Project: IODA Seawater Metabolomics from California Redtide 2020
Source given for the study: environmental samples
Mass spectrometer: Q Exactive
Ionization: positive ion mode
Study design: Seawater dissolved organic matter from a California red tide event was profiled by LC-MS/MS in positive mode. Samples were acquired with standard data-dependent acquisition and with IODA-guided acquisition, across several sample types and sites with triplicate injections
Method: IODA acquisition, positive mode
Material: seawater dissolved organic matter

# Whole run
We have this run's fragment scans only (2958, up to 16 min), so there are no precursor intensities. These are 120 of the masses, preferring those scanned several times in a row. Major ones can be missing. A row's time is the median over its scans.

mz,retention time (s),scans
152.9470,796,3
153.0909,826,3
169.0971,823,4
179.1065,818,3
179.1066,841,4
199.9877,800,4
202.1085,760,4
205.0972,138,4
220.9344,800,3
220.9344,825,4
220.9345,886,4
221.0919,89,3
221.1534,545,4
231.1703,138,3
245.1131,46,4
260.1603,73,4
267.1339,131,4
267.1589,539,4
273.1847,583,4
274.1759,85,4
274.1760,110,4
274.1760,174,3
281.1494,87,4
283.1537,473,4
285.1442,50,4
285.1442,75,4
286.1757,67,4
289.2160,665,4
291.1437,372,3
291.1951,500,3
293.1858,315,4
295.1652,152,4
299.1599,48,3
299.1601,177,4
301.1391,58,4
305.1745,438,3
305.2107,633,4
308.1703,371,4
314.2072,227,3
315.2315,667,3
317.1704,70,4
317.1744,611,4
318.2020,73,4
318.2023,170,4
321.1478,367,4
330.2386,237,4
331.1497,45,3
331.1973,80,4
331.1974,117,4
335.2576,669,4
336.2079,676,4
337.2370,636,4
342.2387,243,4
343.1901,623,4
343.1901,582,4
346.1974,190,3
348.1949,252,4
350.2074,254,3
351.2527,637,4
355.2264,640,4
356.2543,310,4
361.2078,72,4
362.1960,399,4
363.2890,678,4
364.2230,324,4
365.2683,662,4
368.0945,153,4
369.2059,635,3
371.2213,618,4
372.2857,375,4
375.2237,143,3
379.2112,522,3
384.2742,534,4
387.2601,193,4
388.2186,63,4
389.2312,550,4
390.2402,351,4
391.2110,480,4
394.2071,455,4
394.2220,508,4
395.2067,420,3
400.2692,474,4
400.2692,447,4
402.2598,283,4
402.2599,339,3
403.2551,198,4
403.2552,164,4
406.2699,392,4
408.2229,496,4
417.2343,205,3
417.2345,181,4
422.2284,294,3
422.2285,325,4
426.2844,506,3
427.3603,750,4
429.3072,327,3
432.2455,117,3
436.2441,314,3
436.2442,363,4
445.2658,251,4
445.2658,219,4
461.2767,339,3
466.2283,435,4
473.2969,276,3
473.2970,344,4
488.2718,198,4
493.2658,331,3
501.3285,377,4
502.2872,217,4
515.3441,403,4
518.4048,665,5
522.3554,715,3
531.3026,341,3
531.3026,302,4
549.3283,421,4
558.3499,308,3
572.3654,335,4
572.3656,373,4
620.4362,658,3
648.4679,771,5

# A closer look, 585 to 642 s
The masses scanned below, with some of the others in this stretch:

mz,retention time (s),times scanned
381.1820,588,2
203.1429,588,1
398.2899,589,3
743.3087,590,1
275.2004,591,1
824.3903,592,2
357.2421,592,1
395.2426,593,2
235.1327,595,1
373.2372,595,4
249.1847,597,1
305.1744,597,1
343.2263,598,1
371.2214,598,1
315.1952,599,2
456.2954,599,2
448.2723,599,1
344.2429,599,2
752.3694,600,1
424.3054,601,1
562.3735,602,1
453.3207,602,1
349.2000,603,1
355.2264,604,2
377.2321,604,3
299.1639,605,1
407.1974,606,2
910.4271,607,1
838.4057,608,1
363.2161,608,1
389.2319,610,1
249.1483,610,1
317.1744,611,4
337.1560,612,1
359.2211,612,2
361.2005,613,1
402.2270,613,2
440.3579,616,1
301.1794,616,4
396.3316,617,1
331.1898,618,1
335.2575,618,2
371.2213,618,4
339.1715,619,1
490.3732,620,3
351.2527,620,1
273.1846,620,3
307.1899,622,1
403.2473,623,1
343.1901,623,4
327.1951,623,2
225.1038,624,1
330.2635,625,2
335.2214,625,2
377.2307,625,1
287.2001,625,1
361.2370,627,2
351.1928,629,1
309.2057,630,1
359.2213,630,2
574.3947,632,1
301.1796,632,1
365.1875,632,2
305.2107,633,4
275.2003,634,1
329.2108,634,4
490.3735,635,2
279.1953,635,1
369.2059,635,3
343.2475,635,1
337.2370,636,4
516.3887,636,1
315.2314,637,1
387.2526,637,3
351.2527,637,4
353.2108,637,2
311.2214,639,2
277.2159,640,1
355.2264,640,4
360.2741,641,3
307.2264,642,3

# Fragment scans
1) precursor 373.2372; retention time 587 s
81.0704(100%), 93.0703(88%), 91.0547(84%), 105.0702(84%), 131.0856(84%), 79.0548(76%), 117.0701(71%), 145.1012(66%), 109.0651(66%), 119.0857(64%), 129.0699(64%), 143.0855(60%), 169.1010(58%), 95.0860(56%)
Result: Tentatively Prorenoate, CC12CCC(=O)C=C1C1CC1C1C2CCC2(C)C1CCC2(O)CCC(=O)O or a related isomer (C23H32O4, [M+H]+). Estimated probability 0.50.
Peak formulas, by exact mass:
  79.0548 = C6H7+
  81.0704 = C6H9+
  91.0547 = C7H7+
  93.0703 = C7H9+
  95.0860 = C7H11+
  105.0702 = C8H9+
  109.0651 = C7H9O+
  117.0701 = C9H9+
  119.0857 = C9H11+
  129.0699 = C10H9+
  131.0856 = C10H11+
  143.0855 = C11H11+
  145.1012 = C11H13+
  169.1010 = C13H13+
Chance of each structure for C23H32O4 [M+H]+:
  Prorenoate, CC12CCC(=O)C=C1C1CC1C1C2CCC2(C)C1CCC2(O)CCC(=O)O 16%
  CCC=CCC(O)C=CC=CCC=CC=CC(C=O)CC=CCCOC=O 6%
  something else 78%

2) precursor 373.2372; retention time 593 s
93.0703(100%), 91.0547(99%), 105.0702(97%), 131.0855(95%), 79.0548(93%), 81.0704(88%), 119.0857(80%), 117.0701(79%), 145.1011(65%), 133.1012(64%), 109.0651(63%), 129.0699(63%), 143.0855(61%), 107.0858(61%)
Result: Tentatively Prorenoate, CC12CCC(=O)C=C1C1CC1C1C2CCC2(C)C1CCC2(O)CCC(=O)O or a related isomer (C23H32O4, [M+H]+). Estimated probability 0.50.
Peak formulas, by exact mass:
  79.0548 = C6H7+
  81.0704 = C6H9+
  91.0547 = C7H7+
  93.0703 = C7H9+
  105.0702 = C8H9+
  107.0858 = C8H11+
  109.0651 = C7H9O+
  117.0701 = C9H9+
  119.0857 = C9H11+
  129.0699 = C10H9+
  131.0855 = C10H11+
  133.1012 = C10H13+
  143.0855 = C11H11+
  145.1011 = C11H13+
Chance of each structure for C23H32O4 [M+H]+:
  Prorenoate, CC12CCC(=O)C=C1C1CC1C1C2CCC2(C)C1CCC2(O)CCC(=O)O 16%
  CCC=CCC(O)C=CC=CCC=CC=CC(C=O)CC=CCCOC=O 6%
  something else 78%

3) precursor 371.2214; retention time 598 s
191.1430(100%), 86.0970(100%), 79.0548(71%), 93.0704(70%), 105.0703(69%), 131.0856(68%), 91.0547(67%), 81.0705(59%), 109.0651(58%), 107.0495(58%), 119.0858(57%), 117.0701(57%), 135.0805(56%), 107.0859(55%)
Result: By mass alone: 135.0805 C9H11O+, 131.0856 C10H11+, 119.0858 C9H11+, 117.0701 C9H9+, 109.0651 C7H9O+, 107.0859 C8H11+, 107.0495 C7H7O+, 105.0703 C8H9+, 93.0704 C7H9+, 91.0547 C7H7+, 86.0970 C5H12N+, 81.0705 C6H9+. Possible markers: 91.0547 (benzyl or tropylium), 86.0970 (leucine or isoleucine immonium).

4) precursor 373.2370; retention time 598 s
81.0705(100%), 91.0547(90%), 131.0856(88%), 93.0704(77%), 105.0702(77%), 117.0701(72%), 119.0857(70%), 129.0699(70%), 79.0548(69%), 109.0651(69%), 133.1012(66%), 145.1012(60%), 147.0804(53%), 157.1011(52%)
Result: Tentatively Prorenoate, CC12CCC(=O)C=C1C1CC1C1C2CCC2(C)C1CCC2(O)CCC(=O)O or a related isomer (C23H32O4, [M+H]+). Estimated probability 0.50.
Peak formulas, by exact mass:
  79.0548 = C6H7+
  81.0705 = C6H9+
  91.0547 = C7H7+
  93.0704 = C7H9+
  105.0702 = C8H9+
  109.0651 = C7H9O+
  117.0701 = C9H9+
  119.0857 = C9H11+
  129.0699 = C10H9+
  131.0856 = C10H11+
  133.1012 = C10H13+
  145.1012 = C11H13+
  147.0804 = C10H11O+
  157.1011 = C12H13+
Chance of each structure for C23H32O4 [M+H]+:
  Prorenoate, CC12CCC(=O)C=C1C1CC1C1C2CCC2(C)C1CCC2(O)CCC(=O)O 16%
  CCC=CCC(O)C=CC=CCC=CC=CC(C=O)CC=CCCOC=O 6%
  something else 78%

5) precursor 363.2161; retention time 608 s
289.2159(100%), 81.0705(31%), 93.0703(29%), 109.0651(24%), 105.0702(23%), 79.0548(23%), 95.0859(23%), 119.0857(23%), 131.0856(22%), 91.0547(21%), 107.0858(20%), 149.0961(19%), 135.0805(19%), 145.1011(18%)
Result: C21H31O5+; most likely C21H30O5 as [M+H]+. No structure assigned. Estimated probability 0.93.
Peak formulas, by exact mass:
  79.0548 = C6H7+
  81.0705 = C6H9+
  91.0547 = C7H7+
  93.0703 = C7H9+
  95.0859 = C7H11+
  105.0702 = C8H9+
  107.0858 = C8H11+
  109.0651 = C7H9O+
  119.0857 = C9H11+
  131.0856 = C10H11+
  135.0805 = C9H11O+
  145.1011 = C11H13+
  149.0961 = C10H13O+
  289.2159 = C19H29O2+

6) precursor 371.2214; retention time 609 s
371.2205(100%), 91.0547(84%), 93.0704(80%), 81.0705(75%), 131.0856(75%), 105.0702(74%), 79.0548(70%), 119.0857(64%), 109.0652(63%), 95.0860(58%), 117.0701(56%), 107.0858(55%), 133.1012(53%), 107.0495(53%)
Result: Composition C23H31O4+; not identified further. Estimated probability 1.00.
Peak formulas, by exact mass:
  79.0548 = C6H7+
  81.0705 = C6H9+
  91.0547 = C7H7+
  93.0704 = C7H9+
  95.0860 = C7H11+
  105.0702 = C8H9+
  107.0495 = C7H7O+
  107.0858 = C8H11+
  109.0652 = C7H9O+
  117.0701 = C9H9+
  119.0857 = C9H11+
  131.0856 = C10H11+
  133.1012 = C10H13+
  371.2205 = C23H31O4+ (precursor)

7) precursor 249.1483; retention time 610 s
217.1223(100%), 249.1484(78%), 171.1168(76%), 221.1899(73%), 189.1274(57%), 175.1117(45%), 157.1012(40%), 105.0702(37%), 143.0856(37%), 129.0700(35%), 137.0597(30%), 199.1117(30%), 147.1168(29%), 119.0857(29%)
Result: Composition C15H21O3+; not identified further. Estimated probability 1.00.
Peak formulas, by exact mass:
  105.0702 = C8H9+
  119.0857 = C9H11+
  129.0700 = C10H9+
  137.0597 = C8H9O2+
  143.0856 = C11H11+
  147.1168 = C11H15+
  157.1012 = C12H13+
  171.1168 = C13H15+
  175.1117 = C12H15O+
  189.1274 = C13H17O+
  199.1117 = C14H15O+
  217.1223 = C14H17O2+
  249.1484 = C15H21O3+ (precursor)

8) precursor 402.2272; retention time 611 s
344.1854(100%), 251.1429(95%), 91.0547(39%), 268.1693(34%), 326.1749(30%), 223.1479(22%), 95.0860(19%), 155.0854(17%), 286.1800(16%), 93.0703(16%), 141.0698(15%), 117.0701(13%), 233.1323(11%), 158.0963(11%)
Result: Composition C23H32NO5+; not identified further. Estimated probability 0.95.
Peak formulas, by exact mass:
  91.0547 = C7H7+
  93.0703 = C7H9+
  95.0860 = C7H11+
  117.0701 = C9H9+
  141.0698 = C11H9+
  155.0854 = C12H11+
  158.0963 = C11H12N+
  223.1479 = C17H19+
  251.1429 = C18H19O+
  268.1693 = C18H22NO+
  286.1800 = C18H24NO2+
  326.1749 = C20H24NO3+
  344.1854 = C20H26NO4+

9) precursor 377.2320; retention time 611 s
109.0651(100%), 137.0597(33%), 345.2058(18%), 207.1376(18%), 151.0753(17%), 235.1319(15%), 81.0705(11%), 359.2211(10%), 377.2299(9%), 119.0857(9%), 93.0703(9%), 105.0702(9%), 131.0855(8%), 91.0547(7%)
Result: Composition C22H33O5+; not identified further. Estimated probability 1.00.
Peak formulas, by exact mass:
  81.0705 = C6H9+
  91.0547 = C7H7+
  93.0703 = C7H9+
  105.0702 = C8H9+
  109.0651 = C7H9O+
  119.0857 = C9H11+
  131.0855 = C10H11+
  137.0597 = C8H9O2+
  151.0753 = C9H11O2+
  207.1376 = C13H19O2+
  345.2058 = C21H29O4+
  359.2211 = C22H31O4+
  377.2299 = C22H33O5+ (precursor)

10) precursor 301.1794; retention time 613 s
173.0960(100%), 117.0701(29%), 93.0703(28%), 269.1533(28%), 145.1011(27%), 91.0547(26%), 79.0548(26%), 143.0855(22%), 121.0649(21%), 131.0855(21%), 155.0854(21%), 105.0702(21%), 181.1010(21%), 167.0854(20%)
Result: Composition C19H25O3+; not identified further. Estimated probability 1.00.
Peak formulas, by exact mass:
  79.0548 = C6H7+
  91.0547 = C7H7+
  93.0703 = C7H9+
  105.0702 = C8H9+
  117.0701 = C9H9+
  121.0649 = C8H9O+
  131.0855 = C10H11+
  143.0855 = C11H11+
  145.1011 = C11H13+
  155.0854 = C12H11+
  167.0854 = C13H11+
  173.0960 = C12H13O+
  181.1010 = C14H13+
  269.1533 = C18H21O2+

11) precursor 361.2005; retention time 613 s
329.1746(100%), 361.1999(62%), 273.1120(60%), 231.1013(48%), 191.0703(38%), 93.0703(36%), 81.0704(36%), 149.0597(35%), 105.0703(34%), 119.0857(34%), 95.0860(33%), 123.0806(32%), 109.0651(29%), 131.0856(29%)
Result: Composition C21H29O5+; not identified further. Estimated probability 1.00.
Peak formulas, by exact mass:
  81.0704 = C6H9+
  93.0703 = C7H9+
  95.0860 = C7H11+
  105.0703 = C8H9+
  109.0651 = C7H9O+
  119.0857 = C9H11+
  123.0806 = C8H11O+
  131.0856 = C10H11+
  149.0597 = C9H9O2+
  191.0703 = C11H11O3+
  231.1013 = C14H15O3+
  273.1120 = C16H17O4+
  329.1746 = C20H25O4+
  361.1999 = C21H29O5+ (precursor)

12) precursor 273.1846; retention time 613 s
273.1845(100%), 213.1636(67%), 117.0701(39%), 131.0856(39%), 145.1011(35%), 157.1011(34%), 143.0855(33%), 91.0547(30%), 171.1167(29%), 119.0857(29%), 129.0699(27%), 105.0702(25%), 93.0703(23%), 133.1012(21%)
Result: Composition C18H25O2+; not identified further. Estimated probability 1.00.
Peak formulas, by exact mass:
  91.0547 = C7H7+
  93.0703 = C7H9+
  105.0702 = C8H9+
  117.0701 = C9H9+
  119.0857 = C9H11+
  129.0699 = C10H9+
  131.0856 = C10H11+
  133.1012 = C10H13+
  143.0855 = C11H11+
  145.1011 = C11H13+
  157.1011 = C12H13+
  171.1167 = C13H15+
  213.1636 = C16H21+
  273.1845 = C18H25O2+ (precursor)

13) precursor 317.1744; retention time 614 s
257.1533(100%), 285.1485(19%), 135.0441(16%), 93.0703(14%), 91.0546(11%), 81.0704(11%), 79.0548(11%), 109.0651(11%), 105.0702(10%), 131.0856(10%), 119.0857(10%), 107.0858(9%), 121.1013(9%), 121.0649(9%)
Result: Composition C19H25O4+; not identified further. Estimated probability 1.00.
Peak formulas, by exact mass:
  79.0548 = C6H7+
  81.0704 = C6H9+
  91.0546 = C7H7+
  93.0703 = C7H9+
  105.0702 = C8H9+
  107.0858 = C8H11+
  109.0651 = C7H9O+
  119.0857 = C9H11+
  121.0649 = C8H9O+
  121.1013 = C9H13+
  131.0856 = C10H11+
  135.0441 = C8H7O2+
  257.1533 = C17H21O2+
  285.1485 = C18H21O3+

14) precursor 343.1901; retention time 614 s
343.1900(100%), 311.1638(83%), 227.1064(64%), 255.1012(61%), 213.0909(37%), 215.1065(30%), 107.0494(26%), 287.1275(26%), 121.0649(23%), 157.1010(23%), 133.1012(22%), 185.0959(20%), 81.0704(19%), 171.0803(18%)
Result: Composition C21H27O4+; not identified further. Estimated probability 1.00.
Peak formulas, by exact mass:
  81.0704 = C6H9+
  107.0494 = C7H7O+
  121.0649 = C8H9O+
  133.1012 = C10H13+
  157.1010 = C12H13+
  171.0803 = C12H11O+
  185.0959 = C13H13O+
  213.0909 = C14H13O2+
  215.1065 = C14H15O2+
  227.1064 = C15H15O2+
  255.1012 = C16H15O3+
  287.1275 = C17H19O4+
  311.1638 = C20H23O3+
  343.1900 = C21H27O4+ (precursor)

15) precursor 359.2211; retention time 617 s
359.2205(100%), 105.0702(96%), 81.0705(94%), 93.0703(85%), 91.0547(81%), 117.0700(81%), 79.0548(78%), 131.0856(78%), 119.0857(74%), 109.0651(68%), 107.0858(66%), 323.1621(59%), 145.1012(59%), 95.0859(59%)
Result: Composition C22H31O4+; not identified further. Estimated probability 1.00.
Peak formulas, by exact mass:
  79.0548 = C6H7+
  81.0705 = C6H9+
  91.0547 = C7H7+
  93.0703 = C7H9+
  95.0859 = C7H11+
  105.0702 = C8H9+
  107.0858 = C8H11+
  109.0651 = C7H9O+
  117.0700 = C9H9+
  119.0857 = C9H11+
  131.0856 = C10H11+
  145.1012 = C11H13+
  359.2205 = C22H31O4+ (precursor)

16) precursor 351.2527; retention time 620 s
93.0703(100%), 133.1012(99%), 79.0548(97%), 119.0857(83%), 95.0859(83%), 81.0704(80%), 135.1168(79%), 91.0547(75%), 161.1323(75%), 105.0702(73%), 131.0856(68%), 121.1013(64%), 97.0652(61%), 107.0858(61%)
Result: C21H35O4+; most likely C21H34O4 as [M+H]+. No structure assigned. Estimated probability 0.94.
Peak formulas, by exact mass:
  79.0548 = C6H7+
  81.0704 = C6H9+
  91.0547 = C7H7+
  93.0703 = C7H9+
  95.0859 = C7H11+
  97.0652 = C6H9O+
  105.0702 = C8H9+
  107.0858 = C8H11+
  119.0857 = C9H11+
  121.1013 = C9H13+
  131.0856 = C10H11+
  133.1012 = C10H13+
  135.1168 = C10H15+
  161.1323 = C12H17+

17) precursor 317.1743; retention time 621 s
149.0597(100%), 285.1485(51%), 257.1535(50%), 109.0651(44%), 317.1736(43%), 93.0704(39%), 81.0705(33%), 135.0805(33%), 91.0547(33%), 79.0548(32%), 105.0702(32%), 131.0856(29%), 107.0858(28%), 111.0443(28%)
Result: C19H25O4+; most likely C19H24O4 as [M+H]+. No structure assigned. Estimated probability 0.72.
Peak formulas, by exact mass:
  79.0548 = C6H7+
  81.0705 = C6H9+
  91.0547 = C7H7+
  93.0704 = C7H9+
  105.0702 = C8H9+
  107.0858 = C8H11+
  109.0651 = C7H9O+
  111.0443 = C6H7O2+
  131.0856 = C10H11+
  135.0805 = C9H11O+
  149.0597 = C9H9O2+
  257.1535 = C17H21O2+
  285.1485 = C18H21O3+
  317.1736 = C19H25O4+ (precursor)

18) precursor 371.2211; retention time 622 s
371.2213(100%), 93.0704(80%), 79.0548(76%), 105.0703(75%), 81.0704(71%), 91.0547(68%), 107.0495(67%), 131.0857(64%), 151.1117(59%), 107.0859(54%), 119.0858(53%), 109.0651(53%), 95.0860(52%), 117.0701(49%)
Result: Composition C23H31O4+; not identified further. Estimated probability 1.00.
Peak formulas, by exact mass:
  79.0548 = C6H7+
  81.0704 = C6H9+
  91.0547 = C7H7+
  93.0704 = C7H9+
  95.0860 = C7H11+
  105.0703 = C8H9+
  107.0495 = C7H7O+
  107.0859 = C8H11+
  109.0651 = C7H9O+
  117.0701 = C9H9+
  119.0858 = C9H11+
  131.0857 = C10H11+
  151.1117 = C10H15O+
  371.2213 = C23H31O4+ (precursor)

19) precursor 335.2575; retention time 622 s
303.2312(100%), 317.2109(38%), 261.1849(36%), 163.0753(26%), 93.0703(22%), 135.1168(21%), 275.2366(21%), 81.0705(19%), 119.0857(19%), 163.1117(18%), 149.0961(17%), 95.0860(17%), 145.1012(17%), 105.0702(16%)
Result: Composition C21H35O3+; not identified further. Estimated probability 1.00.
Peak formulas, by exact mass:
  81.0705 = C6H9+
  93.0703 = C7H9+
  95.0860 = C7H11+
  105.0702 = C8H9+
  119.0857 = C9H11+
  135.1168 = C10H15+
  145.1012 = C11H13+
  149.0961 = C10H13O+
  163.0753 = C10H11O2+
  163.1117 = C11H15O+
  261.1849 = C17H25O2+
  275.2366 = C19H31O+
  303.2312 = C20H31O2+

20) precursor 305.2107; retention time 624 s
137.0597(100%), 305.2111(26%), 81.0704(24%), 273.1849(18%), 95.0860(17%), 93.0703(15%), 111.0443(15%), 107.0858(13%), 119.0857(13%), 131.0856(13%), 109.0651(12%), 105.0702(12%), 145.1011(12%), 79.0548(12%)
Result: Composition C19H29O3+; not identified further. Estimated probability 0.98.
Peak formulas, by exact mass:
  79.0548 = C6H7+
  81.0704 = C6H9+
  93.0703 = C7H9+
  95.0860 = C7H11+
  105.0702 = C8H9+
  107.0858 = C8H11+
  109.0651 = C7H9O+
  111.0443 = C6H7O2+
  119.0857 = C9H11+
  131.0856 = C10H11+
  137.0597 = C8H9O2+
  145.1011 = C11H13+
  273.1849 = C18H25O2+
  305.2111 = C19H29O3+ (precursor)

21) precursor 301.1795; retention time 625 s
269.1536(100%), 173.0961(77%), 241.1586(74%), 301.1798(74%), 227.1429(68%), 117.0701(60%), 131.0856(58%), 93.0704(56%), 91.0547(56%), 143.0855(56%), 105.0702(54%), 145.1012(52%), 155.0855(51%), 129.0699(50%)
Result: Composition C19H25O3+; not identified further. Estimated probability 1.00.
Peak formulas, by exact mass:
  91.0547 = C7H7+
  93.0704 = C7H9+
  105.0702 = C8H9+
  117.0701 = C9H9+
  129.0699 = C10H9+
  131.0856 = C10H11+
  143.0855 = C11H11+
  145.1012 = C11H13+
  155.0855 = C12H11+
  173.0961 = C12H13O+
  227.1429 = C16H19O+
  241.1586 = C17H21O+
  269.1536 = C18H21O2+
  301.1798 = C19H25O3+ (precursor)

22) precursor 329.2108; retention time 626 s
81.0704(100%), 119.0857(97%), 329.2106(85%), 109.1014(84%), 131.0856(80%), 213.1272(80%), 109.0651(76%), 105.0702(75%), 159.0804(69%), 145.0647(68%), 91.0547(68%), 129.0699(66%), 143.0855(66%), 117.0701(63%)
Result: Composition C21H29O3+; not identified further. Estimated probability 1.00.
Peak formulas, by exact mass:
  81.0704 = C6H9+
  91.0547 = C7H7+
  105.0702 = C8H9+
  109.0651 = C7H9O+
  109.1014 = C8H13+
  117.0701 = C9H9+
  119.0857 = C9H11+
  129.0699 = C10H9+
  131.0856 = C10H11+
  143.0855 = C11H11+
  145.0647 = C10H9O+
  159.0804 = C11H11O+
  213.1272 = C15H17O+
  329.2106 = C21H29O3+ (precursor)

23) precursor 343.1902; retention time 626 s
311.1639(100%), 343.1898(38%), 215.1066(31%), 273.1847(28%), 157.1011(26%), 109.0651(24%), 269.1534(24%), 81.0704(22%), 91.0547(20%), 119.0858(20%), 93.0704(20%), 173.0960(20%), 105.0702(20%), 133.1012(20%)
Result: Composition C21H27O4+; not identified further. Estimated probability 1.00.
Peak formulas, by exact mass:
  81.0704 = C6H9+
  91.0547 = C7H7+
  93.0704 = C7H9+
  105.0702 = C8H9+
  109.0651 = C7H9O+
  119.0858 = C9H11+
  133.1012 = C10H13+
  157.1011 = C12H13+
  173.0960 = C12H13O+
  215.1066 = C14H15O2+
  269.1534 = C18H21O2+
  273.1847 = C18H25O2+
  311.1639 = C20H23O3+
  343.1898 = C21H27O4+ (precursor)

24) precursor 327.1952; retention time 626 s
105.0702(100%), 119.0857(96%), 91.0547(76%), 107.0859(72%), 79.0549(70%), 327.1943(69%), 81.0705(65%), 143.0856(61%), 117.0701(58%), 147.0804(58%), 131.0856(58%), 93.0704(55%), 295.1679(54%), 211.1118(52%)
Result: Composition C21H27O3+; not identified further. Estimated probability 0.95.
Peak formulas, by exact mass:
  79.0549 = C6H7+
  81.0705 = C6H9+
  91.0547 = C7H7+
  93.0704 = C7H9+
  105.0702 = C8H9+
  107.0859 = C8H11+
  117.0701 = C9H9+
  119.0857 = C9H11+
  131.0856 = C10H11+
  143.0856 = C11H11+
  147.0804 = C10H11O+
  211.1118 = C15H15O+
  327.1943 = C21H27O3+ (precursor)

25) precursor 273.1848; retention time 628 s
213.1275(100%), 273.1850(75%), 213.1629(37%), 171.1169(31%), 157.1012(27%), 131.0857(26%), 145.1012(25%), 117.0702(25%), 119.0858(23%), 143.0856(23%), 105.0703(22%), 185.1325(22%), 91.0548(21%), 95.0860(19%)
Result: Composition C18H25O2+; not identified further. Estimated probability 1.00.
Peak formulas, by exact mass:
  91.0548 = C7H7+
  95.0860 = C7H11+
  105.0703 = C8H9+
  117.0702 = C9H9+
  119.0858 = C9H11+
  131.0857 = C10H11+
  143.0856 = C11H11+
  145.1012 = C11H13+
  157.1012 = C12H13+
  171.1169 = C13H15+
  185.1325 = C14H17+
  213.1275 = C15H17O+
  273.1850 = C18H25O2+ (precursor)

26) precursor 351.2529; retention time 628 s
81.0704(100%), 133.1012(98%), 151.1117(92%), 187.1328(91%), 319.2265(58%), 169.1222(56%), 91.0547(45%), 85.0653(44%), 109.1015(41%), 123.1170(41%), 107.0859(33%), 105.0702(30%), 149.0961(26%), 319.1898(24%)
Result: Composition C21H35O4+; not identified further. Estimated probability 1.00.
Peak formulas, by exact mass:
  81.0704 = C6H9+
  85.0653 = C5H9O+
  91.0547 = C7H7+
  105.0702 = C8H9+
  107.0859 = C8H11+
  109.1015 = C8H13+
  123.1170 = C9H15+
  133.1012 = C10H13+
  149.0961 = C10H13O+
  151.1117 = C10H15O+
  169.1222 = C10H17O2+
  187.1328 = C10H19O3+
  319.2265 = C20H31O3+

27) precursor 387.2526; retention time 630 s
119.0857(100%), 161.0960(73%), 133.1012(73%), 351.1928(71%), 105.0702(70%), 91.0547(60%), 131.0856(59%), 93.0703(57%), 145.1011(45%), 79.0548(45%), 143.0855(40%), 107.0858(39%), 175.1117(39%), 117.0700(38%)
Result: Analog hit: 9-hydroxy-1,4a-dimethyl-7-propan-2-yl-2,3,4,9,10,10a-hexahydrophenanthrene-1-carboxylic acid | CC(C)c1ccc2c(c1)C(O)CC1C(C)(C(=O)O)CCCC21C | [M+H]+ | delta +70.0419 | +C4H6O. (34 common, 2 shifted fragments) So [M+H]+ of C24H34O4. The formula is firmer than the structure.
Peak formulas, by exact mass:
  79.0548 = C6H7+
  91.0547 = C7H7+
  93.0703 = C7H9+
  105.0702 = C8H9+
  107.0858 = C8H11+
  117.0700 = C9H9+
  119.0857 = C9H11+
  131.0856 = C10H11+
  133.1012 = C10H13+
  143.0855 = C11H11+
  145.1011 = C11H13+
  161.0960 = C11H13O+
  175.1117 = C12H15O+

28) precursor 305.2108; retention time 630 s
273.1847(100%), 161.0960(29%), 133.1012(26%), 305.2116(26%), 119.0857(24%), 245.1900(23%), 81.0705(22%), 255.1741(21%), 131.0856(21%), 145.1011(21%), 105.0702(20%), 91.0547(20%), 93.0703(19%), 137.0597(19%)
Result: Composition C19H29O3+; not identified further. Estimated probability 1.00.
Peak formulas, by exact mass:
  81.0705 = C6H9+
  91.0547 = C7H7+
  93.0703 = C7H9+
  105.0702 = C8H9+
  119.0857 = C9H11+
  131.0856 = C10H11+
  133.1012 = C10H13+
  137.0597 = C8H9O2+
  145.1011 = C11H13+
  161.0960 = C11H13O+
  245.1900 = C17H25O+
  255.1741 = C18H23O+
  273.1847 = C18H25O2+
  305.2116 = C19H29O3+ (precursor)

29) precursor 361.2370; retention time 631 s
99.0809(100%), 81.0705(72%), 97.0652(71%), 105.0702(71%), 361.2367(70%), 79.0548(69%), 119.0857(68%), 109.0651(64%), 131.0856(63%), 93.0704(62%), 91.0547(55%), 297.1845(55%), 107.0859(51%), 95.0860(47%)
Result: Composition C22H33O4+; not identified further. Estimated probability 1.00.
Peak formulas, by exact mass:
  79.0548 = C6H7+
  81.0705 = C6H9+
  91.0547 = C7H7+
  93.0704 = C7H9+
  95.0860 = C7H11+
  97.0652 = C6H9O+
  99.0809 = C6H11O+
  105.0702 = C8H9+
  107.0859 = C8H11+
  109.0651 = C7H9O+
  119.0857 = C9H11+
  131.0856 = C10H11+
  297.1845 = C20H25O2+
  361.2367 = C22H33O4+ (precursor)

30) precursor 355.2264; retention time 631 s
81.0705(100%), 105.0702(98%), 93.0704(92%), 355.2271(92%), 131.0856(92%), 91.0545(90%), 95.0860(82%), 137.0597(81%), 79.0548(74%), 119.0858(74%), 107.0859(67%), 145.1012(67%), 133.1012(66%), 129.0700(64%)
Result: Composition C23H31O3+; not identified further. Estimated probability 1.00.
Peak formulas, by exact mass:
  79.0548 = C6H7+
  81.0705 = C6H9+
  91.0545 = C7H7+
  93.0704 = C7H9+
  95.0860 = C7H11+
  105.0702 = C8H9+
  107.0859 = C8H11+
  119.0858 = C9H11+
  129.0700 = C10H9+
  131.0856 = C10H11+
  133.1012 = C10H13+
  137.0597 = C8H9O2+
  145.1012 = C11H13+
  355.2271 = C23H31O3+ (precursor)

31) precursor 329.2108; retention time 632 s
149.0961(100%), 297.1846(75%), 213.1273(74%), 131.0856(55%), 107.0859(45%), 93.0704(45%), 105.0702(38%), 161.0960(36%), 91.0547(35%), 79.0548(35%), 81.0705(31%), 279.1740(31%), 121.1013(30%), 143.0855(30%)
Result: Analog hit: 9-hydroxy-1,4a-dimethyl-7-propan-2-yl-2,3,4,9,10,10a-hexahydrophenanthrene-1-carboxylic acid | CC(C)c1ccc2c(c1)C(O)CC1C(C)(C(=O)O)CCCC21C | [M+H]+ | delta +12.0000 | +C. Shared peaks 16, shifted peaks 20. That gives C21H28O3 ([M+H]+). The scaffold is a hypothesis.
Peak formulas, by exact mass:
  79.0548 = C6H7+
  81.0705 = C6H9+
  91.0547 = C7H7+
  93.0704 = C7H9+
  105.0702 = C8H9+
  107.0859 = C8H11+
  121.1013 = C9H13+
  131.0856 = C10H11+
  143.0855 = C11H11+
  149.0961 = C10H13O+
  161.0960 = C11H13O+
  213.1273 = C15H17O+

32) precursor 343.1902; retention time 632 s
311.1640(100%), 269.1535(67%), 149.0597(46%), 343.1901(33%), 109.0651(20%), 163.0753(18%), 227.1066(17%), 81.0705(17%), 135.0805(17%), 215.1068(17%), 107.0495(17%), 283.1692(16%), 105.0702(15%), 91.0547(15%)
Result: Composition C21H27O4+; not identified further. Estimated probability 1.00.
Peak formulas, by exact mass:
  81.0705 = C6H9+
  91.0547 = C7H7+
  105.0702 = C8H9+
  107.0495 = C7H7O+
  109.0651 = C7H9O+
  135.0805 = C9H11O+
  149.0597 = C9H9O2+
  163.0753 = C10H11O2+
  215.1068 = C14H15O2+
  227.1066 = C15H15O2+
  269.1535 = C18H21O2+
  283.1692 = C19H23O2+
  311.1640 = C20H23O3+
  343.1901 = C21H27O4+ (precursor)

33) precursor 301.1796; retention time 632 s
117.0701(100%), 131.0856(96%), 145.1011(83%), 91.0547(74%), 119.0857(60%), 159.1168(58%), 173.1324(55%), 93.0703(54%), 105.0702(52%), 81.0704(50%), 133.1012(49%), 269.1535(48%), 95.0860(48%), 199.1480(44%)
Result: Composition C19H25O3+; not identified further. Estimated probability 0.99.
Peak formulas, by exact mass:
  81.0704 = C6H9+
  91.0547 = C7H7+
  93.0703 = C7H9+
  95.0860 = C7H11+
  105.0702 = C8H9+
  117.0701 = C9H9+
  119.0857 = C9H11+
  131.0856 = C10H11+
  133.1012 = C10H13+
  145.1011 = C11H13+
  159.1168 = C12H15+
  173.1324 = C13H17+
  199.1480 = C15H19+
  269.1535 = C18H21O2+

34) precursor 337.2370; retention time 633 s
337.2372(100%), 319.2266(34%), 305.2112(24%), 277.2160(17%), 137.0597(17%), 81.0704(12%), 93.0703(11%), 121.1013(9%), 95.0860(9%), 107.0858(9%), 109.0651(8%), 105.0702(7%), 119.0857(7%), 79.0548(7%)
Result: Composition C20H33O4+; not identified further. Estimated probability 1.00.
Peak formulas, by exact mass:
  79.0548 = C6H7+
  81.0704 = C6H9+
  93.0703 = C7H9+
  95.0860 = C7H11+
  105.0702 = C8H9+
  107.0858 = C8H11+
  109.0651 = C7H9O+
  119.0857 = C9H11+
  121.1013 = C9H13+
  137.0597 = C8H9O2+
  277.2160 = C18H29O2+
  305.2112 = C19H29O3+
  319.2266 = C20H31O3+
  337.2372 = C20H33O4+ (precursor)

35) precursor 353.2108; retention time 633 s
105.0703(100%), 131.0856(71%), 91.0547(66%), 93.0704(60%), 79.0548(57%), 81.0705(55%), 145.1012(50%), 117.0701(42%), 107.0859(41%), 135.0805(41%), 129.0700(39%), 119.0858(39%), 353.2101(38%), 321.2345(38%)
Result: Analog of Gestodene (C#CC1(O)C=CC2C3CCC4=CC(=O)CCC4C3CCC21CC); mass difference +42.0106, +C2H2O. (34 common, 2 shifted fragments) So [M+H]+ of C23H28O3. The link is tentative.
Peak formulas, by exact mass:
  79.0548 = C6H7+
  81.0705 = C6H9+
  91.0547 = C7H7+
  93.0704 = C7H9+
  105.0703 = C8H9+
  107.0859 = C8H11+
  117.0701 = C9H9+
  119.0858 = C9H11+
  129.0700 = C10H9+
  131.0856 = C10H11+
  135.0805 = C9H11O+
  145.1012 = C11H13+
  353.2101 = C23H29O3+ (precursor)

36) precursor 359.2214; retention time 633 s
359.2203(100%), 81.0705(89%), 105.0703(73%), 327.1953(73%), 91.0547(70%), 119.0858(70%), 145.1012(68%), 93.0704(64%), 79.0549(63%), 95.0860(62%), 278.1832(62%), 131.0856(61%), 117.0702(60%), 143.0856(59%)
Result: Composition C22H31O4+; not identified further. Estimated probability 1.00.
Peak formulas, by exact mass:
  79.0549 = C6H7+
  81.0705 = C6H9+
  91.0547 = C7H7+
  93.0704 = C7H9+
  95.0860 = C7H11+
  105.0703 = C8H9+
  117.0702 = C9H9+
  119.0858 = C9H11+
  131.0856 = C10H11+
  143.0856 = C11H11+
  145.1012 = C11H13+
  327.1953 = C21H27O3+
  359.2203 = C22H31O4+ (precursor)

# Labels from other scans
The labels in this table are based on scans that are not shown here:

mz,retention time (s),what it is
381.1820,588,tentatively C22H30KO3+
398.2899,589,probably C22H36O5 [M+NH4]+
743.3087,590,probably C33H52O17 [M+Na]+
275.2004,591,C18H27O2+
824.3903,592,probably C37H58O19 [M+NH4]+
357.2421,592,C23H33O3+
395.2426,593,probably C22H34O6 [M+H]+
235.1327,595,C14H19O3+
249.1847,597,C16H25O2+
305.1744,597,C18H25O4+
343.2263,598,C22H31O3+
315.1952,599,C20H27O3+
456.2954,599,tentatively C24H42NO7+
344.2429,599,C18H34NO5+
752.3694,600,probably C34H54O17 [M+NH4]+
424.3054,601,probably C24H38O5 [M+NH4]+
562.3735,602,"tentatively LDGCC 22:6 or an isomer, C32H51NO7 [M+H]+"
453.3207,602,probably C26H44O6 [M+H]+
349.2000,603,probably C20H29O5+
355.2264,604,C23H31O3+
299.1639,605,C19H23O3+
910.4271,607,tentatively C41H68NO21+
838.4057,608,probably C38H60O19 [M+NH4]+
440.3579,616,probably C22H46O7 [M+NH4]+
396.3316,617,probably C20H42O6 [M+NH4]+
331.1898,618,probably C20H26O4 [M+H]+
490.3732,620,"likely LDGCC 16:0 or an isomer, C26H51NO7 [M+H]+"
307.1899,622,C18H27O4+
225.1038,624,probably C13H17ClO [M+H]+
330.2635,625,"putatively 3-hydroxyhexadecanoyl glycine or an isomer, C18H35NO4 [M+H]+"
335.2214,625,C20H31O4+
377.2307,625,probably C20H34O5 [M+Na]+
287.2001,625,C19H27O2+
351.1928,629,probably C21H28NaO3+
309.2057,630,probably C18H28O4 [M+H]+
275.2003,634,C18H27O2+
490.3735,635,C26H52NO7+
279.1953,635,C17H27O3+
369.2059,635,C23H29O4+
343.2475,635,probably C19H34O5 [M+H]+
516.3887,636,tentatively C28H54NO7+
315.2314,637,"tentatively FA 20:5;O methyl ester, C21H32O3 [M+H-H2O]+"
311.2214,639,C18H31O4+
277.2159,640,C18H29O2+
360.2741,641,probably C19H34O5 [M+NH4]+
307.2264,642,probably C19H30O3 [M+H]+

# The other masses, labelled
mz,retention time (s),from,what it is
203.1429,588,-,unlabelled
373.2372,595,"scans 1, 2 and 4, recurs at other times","tentatively Prorenoate or an isomer, C23H32O4 [M+H]+ (perhaps background, or a peak's tail)"
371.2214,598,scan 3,unlabelled
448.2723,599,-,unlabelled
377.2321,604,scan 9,C22H33O5+
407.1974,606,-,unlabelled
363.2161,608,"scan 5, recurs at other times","probably C21H30O5 [M+H]+ (perhaps background, or a peak's tail)"
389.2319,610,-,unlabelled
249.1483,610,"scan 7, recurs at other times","C15H21O3+ (perhaps background, or a peak's tail)"
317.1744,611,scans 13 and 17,probably C19H24O4 [M+H]+
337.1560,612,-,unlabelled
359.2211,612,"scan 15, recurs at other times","C22H31O4+ (perhaps background, or a peak's tail)"
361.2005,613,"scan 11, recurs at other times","C21H29O5+ (perhaps background, or a peak's tail)"
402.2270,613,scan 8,C23H32NO5+
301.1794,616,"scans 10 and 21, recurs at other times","C19H25O3+ (perhaps background, or a peak's tail)"
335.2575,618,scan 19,C21H35O3+
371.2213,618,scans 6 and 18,C23H31O4+
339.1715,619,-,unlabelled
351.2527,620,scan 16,probably C21H34O4 [M+H]+
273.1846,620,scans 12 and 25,C18H25O2+
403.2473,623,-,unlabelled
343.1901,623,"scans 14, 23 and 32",C21H27O4+
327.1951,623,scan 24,C21H27O3+
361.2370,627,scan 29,C22H33O4+
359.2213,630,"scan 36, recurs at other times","C22H31O4+ (perhaps background, or a peak's tail)"
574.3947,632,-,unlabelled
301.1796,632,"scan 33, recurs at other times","C19H25O3+ (perhaps background, or a peak's tail)"
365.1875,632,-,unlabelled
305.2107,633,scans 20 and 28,C19H29O3+
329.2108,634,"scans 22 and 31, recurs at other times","probably C21H28O3 [M+H]+ (perhaps background, or a peak's tail)"
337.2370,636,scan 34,C20H33O4+
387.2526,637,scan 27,probably C24H34O4 [M+H]+
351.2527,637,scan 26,C21H35O4+
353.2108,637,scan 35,probably C23H28O3 [M+H]+
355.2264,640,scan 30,C23H31O3+